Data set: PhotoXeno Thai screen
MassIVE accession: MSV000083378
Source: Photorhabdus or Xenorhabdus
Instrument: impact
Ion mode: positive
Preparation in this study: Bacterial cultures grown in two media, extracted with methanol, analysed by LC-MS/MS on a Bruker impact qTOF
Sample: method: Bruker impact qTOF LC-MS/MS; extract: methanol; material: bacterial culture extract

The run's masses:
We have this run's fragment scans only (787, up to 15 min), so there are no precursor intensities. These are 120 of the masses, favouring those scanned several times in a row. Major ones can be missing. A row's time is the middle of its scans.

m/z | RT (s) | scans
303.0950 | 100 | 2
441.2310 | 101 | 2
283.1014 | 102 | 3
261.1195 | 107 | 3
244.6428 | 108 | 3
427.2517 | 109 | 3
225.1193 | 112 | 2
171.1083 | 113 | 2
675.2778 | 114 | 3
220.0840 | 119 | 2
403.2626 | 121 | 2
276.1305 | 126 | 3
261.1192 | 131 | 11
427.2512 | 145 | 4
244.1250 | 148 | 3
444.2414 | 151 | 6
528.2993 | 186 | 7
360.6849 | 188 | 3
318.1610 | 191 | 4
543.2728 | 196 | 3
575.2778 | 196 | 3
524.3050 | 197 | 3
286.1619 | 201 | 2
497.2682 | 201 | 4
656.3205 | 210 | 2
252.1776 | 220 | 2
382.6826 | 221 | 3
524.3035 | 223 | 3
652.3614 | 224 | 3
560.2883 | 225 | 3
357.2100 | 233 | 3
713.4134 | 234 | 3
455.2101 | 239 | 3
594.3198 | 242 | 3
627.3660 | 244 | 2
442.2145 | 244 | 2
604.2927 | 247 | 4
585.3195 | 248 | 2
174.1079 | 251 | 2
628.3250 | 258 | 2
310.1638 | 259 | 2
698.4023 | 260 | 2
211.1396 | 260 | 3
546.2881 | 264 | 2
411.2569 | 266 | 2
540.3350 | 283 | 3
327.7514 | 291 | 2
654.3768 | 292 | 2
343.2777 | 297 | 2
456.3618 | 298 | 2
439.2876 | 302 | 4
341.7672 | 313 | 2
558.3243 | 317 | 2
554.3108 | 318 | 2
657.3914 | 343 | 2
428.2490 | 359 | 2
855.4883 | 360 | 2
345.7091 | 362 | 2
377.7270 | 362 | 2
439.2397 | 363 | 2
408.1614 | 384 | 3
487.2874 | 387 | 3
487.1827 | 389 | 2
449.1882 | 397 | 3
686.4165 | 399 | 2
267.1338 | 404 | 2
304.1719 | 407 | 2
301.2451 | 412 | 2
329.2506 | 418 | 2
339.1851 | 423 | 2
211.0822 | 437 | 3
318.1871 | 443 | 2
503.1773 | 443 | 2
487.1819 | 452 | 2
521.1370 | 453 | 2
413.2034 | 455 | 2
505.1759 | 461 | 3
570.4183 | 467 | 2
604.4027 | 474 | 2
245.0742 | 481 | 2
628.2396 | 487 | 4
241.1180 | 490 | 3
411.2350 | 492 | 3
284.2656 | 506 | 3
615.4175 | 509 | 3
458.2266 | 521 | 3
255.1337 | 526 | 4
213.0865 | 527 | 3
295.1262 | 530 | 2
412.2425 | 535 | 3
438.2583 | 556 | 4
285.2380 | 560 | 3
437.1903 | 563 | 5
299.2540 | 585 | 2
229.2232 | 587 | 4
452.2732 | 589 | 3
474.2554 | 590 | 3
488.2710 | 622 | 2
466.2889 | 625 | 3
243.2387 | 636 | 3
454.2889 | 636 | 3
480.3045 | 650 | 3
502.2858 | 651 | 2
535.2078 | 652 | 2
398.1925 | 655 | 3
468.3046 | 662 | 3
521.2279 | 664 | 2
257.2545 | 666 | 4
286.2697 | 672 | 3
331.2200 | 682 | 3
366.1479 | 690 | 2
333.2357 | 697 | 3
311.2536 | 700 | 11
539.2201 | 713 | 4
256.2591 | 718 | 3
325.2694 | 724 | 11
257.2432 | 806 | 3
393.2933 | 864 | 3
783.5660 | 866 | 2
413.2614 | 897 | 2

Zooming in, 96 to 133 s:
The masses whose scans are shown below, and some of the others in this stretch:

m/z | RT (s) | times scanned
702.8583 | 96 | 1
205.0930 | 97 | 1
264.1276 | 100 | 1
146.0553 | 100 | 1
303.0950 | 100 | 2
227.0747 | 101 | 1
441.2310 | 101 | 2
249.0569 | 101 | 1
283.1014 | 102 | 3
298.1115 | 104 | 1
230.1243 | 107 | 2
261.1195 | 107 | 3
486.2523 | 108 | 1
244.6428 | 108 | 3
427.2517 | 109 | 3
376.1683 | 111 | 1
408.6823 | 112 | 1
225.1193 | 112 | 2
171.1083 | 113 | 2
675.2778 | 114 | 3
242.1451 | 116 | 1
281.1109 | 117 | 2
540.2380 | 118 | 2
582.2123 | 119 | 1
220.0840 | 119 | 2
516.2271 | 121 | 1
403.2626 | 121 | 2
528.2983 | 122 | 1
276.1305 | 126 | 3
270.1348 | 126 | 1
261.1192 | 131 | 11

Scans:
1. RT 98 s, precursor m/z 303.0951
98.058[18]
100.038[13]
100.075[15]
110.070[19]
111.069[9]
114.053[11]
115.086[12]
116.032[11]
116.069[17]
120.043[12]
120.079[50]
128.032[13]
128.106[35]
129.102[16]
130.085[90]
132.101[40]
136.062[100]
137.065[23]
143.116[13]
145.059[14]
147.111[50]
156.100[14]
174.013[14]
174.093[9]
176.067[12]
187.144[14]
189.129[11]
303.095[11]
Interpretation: Fragments with one fitting formula: 116.069 C5H10NO2+, 116.032 C4H6NO3+, 115.086 C5H11N2O+.

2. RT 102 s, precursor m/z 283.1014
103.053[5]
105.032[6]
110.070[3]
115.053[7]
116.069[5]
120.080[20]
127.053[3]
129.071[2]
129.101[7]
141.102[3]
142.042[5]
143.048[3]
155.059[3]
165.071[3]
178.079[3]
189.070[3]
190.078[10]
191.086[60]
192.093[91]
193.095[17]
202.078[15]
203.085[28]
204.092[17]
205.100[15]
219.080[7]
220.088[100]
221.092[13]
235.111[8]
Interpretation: The ion is C14H16N2NaO3+. This ion alone may not settle the call.

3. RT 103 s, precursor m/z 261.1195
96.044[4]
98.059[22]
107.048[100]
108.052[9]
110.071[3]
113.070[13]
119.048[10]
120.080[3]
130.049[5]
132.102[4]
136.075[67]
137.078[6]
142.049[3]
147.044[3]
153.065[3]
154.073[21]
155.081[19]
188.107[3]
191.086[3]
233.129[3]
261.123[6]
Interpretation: [M+H]+ of C14H16N2O3; probably cyclo(tyrosyl-prolyl), O=C1NC(Cc2ccc(O)cc2)C(=O)N2CCCC12 or a near isomer. Class: Carboxylic acids and derivatives.
Assigned peaks: 261.123 C14H17N2O3+ precursor; 155.081 C7H11N2O2+; 136.075 C8H10NO+; 130.049 C5H8NO3+; 119.048 C8H7O+; 113.070 C5H9N2O+; 107.048 C7H7O+; 98.059 C5H8NO+; 96.044 C5H6NO+

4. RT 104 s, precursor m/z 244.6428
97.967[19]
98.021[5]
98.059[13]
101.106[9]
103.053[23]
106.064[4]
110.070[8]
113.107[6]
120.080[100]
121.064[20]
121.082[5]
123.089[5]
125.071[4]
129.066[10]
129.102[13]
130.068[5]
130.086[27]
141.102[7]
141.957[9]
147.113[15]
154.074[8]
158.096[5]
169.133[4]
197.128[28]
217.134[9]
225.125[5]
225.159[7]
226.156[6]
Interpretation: Unassigned.

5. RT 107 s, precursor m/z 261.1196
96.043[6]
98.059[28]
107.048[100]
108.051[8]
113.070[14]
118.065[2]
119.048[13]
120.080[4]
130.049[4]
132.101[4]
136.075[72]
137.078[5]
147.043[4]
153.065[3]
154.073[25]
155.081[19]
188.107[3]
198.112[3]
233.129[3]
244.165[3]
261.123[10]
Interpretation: [M+H]+ of C14H16N2O3; probably cyclo(tyrosyl-prolyl), O=C1NC(Cc2ccc(O)cc2)C(=O)N2CCCC12 or a near isomer. Class: Carboxylic acids and derivatives.
Assigned peaks: 261.123 C14H17N2O3+ precursor; 155.081 C7H11N2O2+; 136.075 C8H10NO+; 119.048 C8H7O+; 113.070 C5H9N2O+; 107.048 C7H7O+; 98.059 C5H8NO+; 96.043 C5H6NO+

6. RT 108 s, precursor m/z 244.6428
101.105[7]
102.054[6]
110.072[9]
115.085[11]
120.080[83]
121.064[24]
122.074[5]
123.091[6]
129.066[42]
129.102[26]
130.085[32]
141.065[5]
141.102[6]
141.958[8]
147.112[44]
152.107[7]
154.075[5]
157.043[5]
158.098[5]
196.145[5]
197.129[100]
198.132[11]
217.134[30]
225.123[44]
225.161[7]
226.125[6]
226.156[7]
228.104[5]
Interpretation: Unassigned.

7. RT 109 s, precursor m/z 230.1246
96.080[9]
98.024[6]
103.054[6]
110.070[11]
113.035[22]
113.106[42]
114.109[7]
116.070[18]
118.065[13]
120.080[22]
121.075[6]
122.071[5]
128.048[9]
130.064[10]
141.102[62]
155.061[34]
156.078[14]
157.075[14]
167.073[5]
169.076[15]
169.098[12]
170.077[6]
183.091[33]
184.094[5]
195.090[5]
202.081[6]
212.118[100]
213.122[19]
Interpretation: Candidate ion formulas, none certain: C13H16N3O+, score 0.17. Fragments with one fitting formula: 113.106 C6H13N2+.

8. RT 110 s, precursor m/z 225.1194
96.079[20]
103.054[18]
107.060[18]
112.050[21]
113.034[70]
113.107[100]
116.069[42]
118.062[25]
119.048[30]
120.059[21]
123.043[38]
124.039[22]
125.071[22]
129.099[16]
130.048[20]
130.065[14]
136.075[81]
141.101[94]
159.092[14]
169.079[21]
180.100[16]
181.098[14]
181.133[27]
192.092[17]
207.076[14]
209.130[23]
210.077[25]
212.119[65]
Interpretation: Ion formula probably C11H17N2O3+. This scan alone may not settle the call.
Assigned peaks: 181.133 C10H17N2O+ (CO2 lost); 181.098 C9H13N2O2+ (C2H4O lost); 180.100 C10H14NO2+ (CH3NO lost); 159.092 C10H11N2+; 141.101 C7H13N2O+ (C4H4O2 lost); 136.075 C8H10NO+ (C3H7NO2 lost); 130.065 C9H8N+; 130.048 C5H8NO3+ (C6H9N lost); 125.071 C6H9N2O+; 124.039 C6H6NO2+; 123.043 C7H7O2+; 119.048 C8H7O+; 116.069 C5H10NO2+; 113.107 C6H13N2+; 113.034 C4H5N2O2+; 107.060 C6H7N2+; 103.054 C8H7+; 96.079 C6H10N+

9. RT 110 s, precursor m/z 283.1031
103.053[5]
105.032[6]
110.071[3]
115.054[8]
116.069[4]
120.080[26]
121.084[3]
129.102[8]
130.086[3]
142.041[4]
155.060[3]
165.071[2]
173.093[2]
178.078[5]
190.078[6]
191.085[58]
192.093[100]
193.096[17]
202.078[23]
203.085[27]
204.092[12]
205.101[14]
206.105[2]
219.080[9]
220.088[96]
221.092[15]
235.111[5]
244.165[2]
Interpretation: The ion is C14H16N2NaO3+. This ion alone may not settle the call. Much of the strong signal is not assigned to this ion.

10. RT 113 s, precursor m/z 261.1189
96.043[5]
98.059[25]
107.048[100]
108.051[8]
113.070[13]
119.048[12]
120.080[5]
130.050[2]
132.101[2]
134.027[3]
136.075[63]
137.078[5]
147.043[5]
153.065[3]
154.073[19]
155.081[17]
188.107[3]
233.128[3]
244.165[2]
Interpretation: [M+H]+ of C14H16N2O3; probably cyclo(tyrosyl-prolyl), O=C1NC(Cc2ccc(O)cc2)C(=O)N2CCCC12 or a near isomer. Class: Carboxylic acids and derivatives.
Assigned peaks: 155.081 C7H11N2O2+; 147.043 C9H7O2+; 136.075 C8H10NO+; 119.048 C8H7O+; 113.070 C5H9N2O+; 107.048 C7H7O+; 98.059 C5H8NO+; 96.043 C5H6NO+

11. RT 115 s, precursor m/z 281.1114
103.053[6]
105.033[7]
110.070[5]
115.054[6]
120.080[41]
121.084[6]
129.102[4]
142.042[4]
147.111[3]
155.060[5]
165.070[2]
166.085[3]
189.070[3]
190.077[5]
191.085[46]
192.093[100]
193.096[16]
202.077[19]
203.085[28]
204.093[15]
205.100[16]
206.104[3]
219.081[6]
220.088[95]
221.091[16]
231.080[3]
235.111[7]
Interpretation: The ion is C13H17N2O5+. This scan alone may not settle the call. Much of the strong signal is not assigned to this ion.

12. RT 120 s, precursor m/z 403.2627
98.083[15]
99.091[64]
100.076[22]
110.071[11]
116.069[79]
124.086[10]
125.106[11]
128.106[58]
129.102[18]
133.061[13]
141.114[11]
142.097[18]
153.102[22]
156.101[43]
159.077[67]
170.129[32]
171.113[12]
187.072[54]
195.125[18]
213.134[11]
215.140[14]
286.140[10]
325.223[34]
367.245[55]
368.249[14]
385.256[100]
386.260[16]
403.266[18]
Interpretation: Candidate ion formulas, none certain: C17H35N6O5+, score 0.27. Precursor loses 2 H2O to 367.245. Fragments with one fitting formula: 116.069 C5H10NO2+, 99.091 C5H11N2+.

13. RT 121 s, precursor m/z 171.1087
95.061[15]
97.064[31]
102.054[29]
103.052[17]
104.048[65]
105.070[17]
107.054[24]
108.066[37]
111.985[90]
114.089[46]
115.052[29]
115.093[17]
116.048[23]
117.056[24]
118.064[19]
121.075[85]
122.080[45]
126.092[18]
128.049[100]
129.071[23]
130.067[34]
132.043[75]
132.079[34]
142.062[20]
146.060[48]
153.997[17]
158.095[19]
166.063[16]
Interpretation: Unknown.

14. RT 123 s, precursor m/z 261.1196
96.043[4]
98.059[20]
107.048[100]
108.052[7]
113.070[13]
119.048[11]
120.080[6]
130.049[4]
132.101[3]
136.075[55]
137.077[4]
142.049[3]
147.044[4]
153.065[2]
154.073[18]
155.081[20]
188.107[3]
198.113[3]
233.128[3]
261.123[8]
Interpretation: [M+H]+ of C14H16N2O3; probably cyclo(tyrosyl-prolyl), O=C1NC(Cc2ccc(O)cc2)C(=O)N2CCCC12 or a near isomer. Class: Carboxylic acids and derivatives.
Assigned peaks: 261.123 C14H17N2O3+ precursor; 155.081 C7H11N2O2+; 147.044 C9H7O2+; 136.075 C8H10NO+; 119.048 C8H7O+; 113.070 C5H9N2O+; 107.048 C7H7O+; 98.059 C5H8NO+; 96.043 C5H6NO+

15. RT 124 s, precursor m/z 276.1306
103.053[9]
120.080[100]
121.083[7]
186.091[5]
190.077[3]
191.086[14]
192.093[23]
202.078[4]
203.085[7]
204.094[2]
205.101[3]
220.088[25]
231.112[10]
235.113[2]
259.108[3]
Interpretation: Tentatively Cyclo(S-Phe-S-Gln), NC(=O)CCC1NC(=O)C(Cc2ccccc2)NC1=O or a related isomer (C14H17N3O3, [M+H]+). This scan alone may not settle the call.
Assigned peaks: 231.112 C13H15N2O2+ (CH3NO lost); 186.091 C12H12NO+ (C2H6N2O2 lost); 103.053 C8H7+

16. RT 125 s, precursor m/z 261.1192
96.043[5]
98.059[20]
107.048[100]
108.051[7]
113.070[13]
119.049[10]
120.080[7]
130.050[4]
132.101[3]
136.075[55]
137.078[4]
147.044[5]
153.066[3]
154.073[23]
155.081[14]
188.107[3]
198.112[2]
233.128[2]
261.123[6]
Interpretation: [M+H]+ of C14H16N2O3; probably cyclo(tyrosyl-prolyl), O=C1NC(Cc2ccc(O)cc2)C(=O)N2CCCC12 or a near isomer. Class: Carboxylic acids and derivatives.
Assigned peaks: 261.123 C14H17N2O3+ precursor; 155.081 C7H11N2O2+; 147.044 C9H7O2+; 136.075 C8H10NO+; 119.049 C8H7O+; 113.070 C5H9N2O+; 107.048 C7H7O+; 98.059 C5H8NO+; 96.043 C5H6NO+

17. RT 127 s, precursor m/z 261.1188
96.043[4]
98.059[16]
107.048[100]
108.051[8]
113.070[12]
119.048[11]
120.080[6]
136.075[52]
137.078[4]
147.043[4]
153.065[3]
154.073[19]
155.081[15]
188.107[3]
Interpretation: [M+H]+ of C14H16N2O3; probably cyclo(tyrosyl-prolyl), O=C1NC(Cc2ccc(O)cc2)C(=O)N2CCCC12 or a near isomer. Class: Carboxylic acids and derivatives.
Assigned peaks: 155.081 C7H11N2O2+; 136.075 C8H10NO+; 119.048 C8H7O+; 113.070 C5H9N2O+; 107.048 C7H7O+; 98.059 C5H8NO+

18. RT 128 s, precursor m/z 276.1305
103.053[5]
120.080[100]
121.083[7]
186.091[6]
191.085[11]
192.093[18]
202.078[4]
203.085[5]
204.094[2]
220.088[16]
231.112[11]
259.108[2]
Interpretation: Tentatively Cyclo(S-Phe-S-Gln), NC(=O)CCC1NC(=O)C(Cc2ccccc2)NC1=O or a related isomer (C14H17N3O3, [M+H]+). This scan alone may not settle the call.
Assigned peaks: 231.112 C13H15N2O2+ (CH3NO lost); 186.091 C12H12NO+ (C2H6N2O2 lost); 103.053 C8H7+

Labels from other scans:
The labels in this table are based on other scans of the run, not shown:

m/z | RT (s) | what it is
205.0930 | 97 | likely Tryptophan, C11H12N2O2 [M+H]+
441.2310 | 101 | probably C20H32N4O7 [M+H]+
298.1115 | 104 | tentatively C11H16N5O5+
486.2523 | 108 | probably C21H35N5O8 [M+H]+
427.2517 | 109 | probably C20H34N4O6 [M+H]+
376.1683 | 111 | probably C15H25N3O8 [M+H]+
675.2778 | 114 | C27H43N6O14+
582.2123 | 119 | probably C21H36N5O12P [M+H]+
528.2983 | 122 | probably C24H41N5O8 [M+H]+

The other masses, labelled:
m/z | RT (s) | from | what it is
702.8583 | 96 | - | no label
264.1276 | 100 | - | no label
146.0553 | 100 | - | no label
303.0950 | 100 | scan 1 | no label
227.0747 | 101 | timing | probably [M+Na]+ of the molecule that gives 205.0930 (likely Tryptophan)
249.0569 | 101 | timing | probably [M+2Na-H]+ of the molecule that gives 205.0930 (likely Tryptophan)
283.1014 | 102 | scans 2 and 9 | probably C14H16N2NaO3+
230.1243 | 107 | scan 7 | no label
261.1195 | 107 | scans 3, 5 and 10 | likely cyclo(tyrosyl-prolyl) or an isomer, C14H16N2O3 [M+H]+
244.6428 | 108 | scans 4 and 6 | no label
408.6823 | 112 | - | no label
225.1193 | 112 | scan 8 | tentatively C11H17N2O3+
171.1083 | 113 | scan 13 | no label
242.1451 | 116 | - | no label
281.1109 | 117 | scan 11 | probably C13H17N2O5+ (the spectrum may be mixed)
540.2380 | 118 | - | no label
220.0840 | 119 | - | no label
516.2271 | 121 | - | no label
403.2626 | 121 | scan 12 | no label
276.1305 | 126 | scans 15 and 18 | tentatively Cyclo(S-Phe-S-Gln) or an isomer, C14H17N3O3 [M+H]+
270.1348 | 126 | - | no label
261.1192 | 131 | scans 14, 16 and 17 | likely cyclo(tyrosyl-prolyl) or an isomer, C14H16N2O3 [M+H]+

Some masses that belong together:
- At 97 s, 3 masses probably come from one molecule, likely Tryptophan (C11H12N2O2): 205.0930 [M+H]+, 227.0747 [M+Na]+ and 249.0569 [M+2Na-H]+.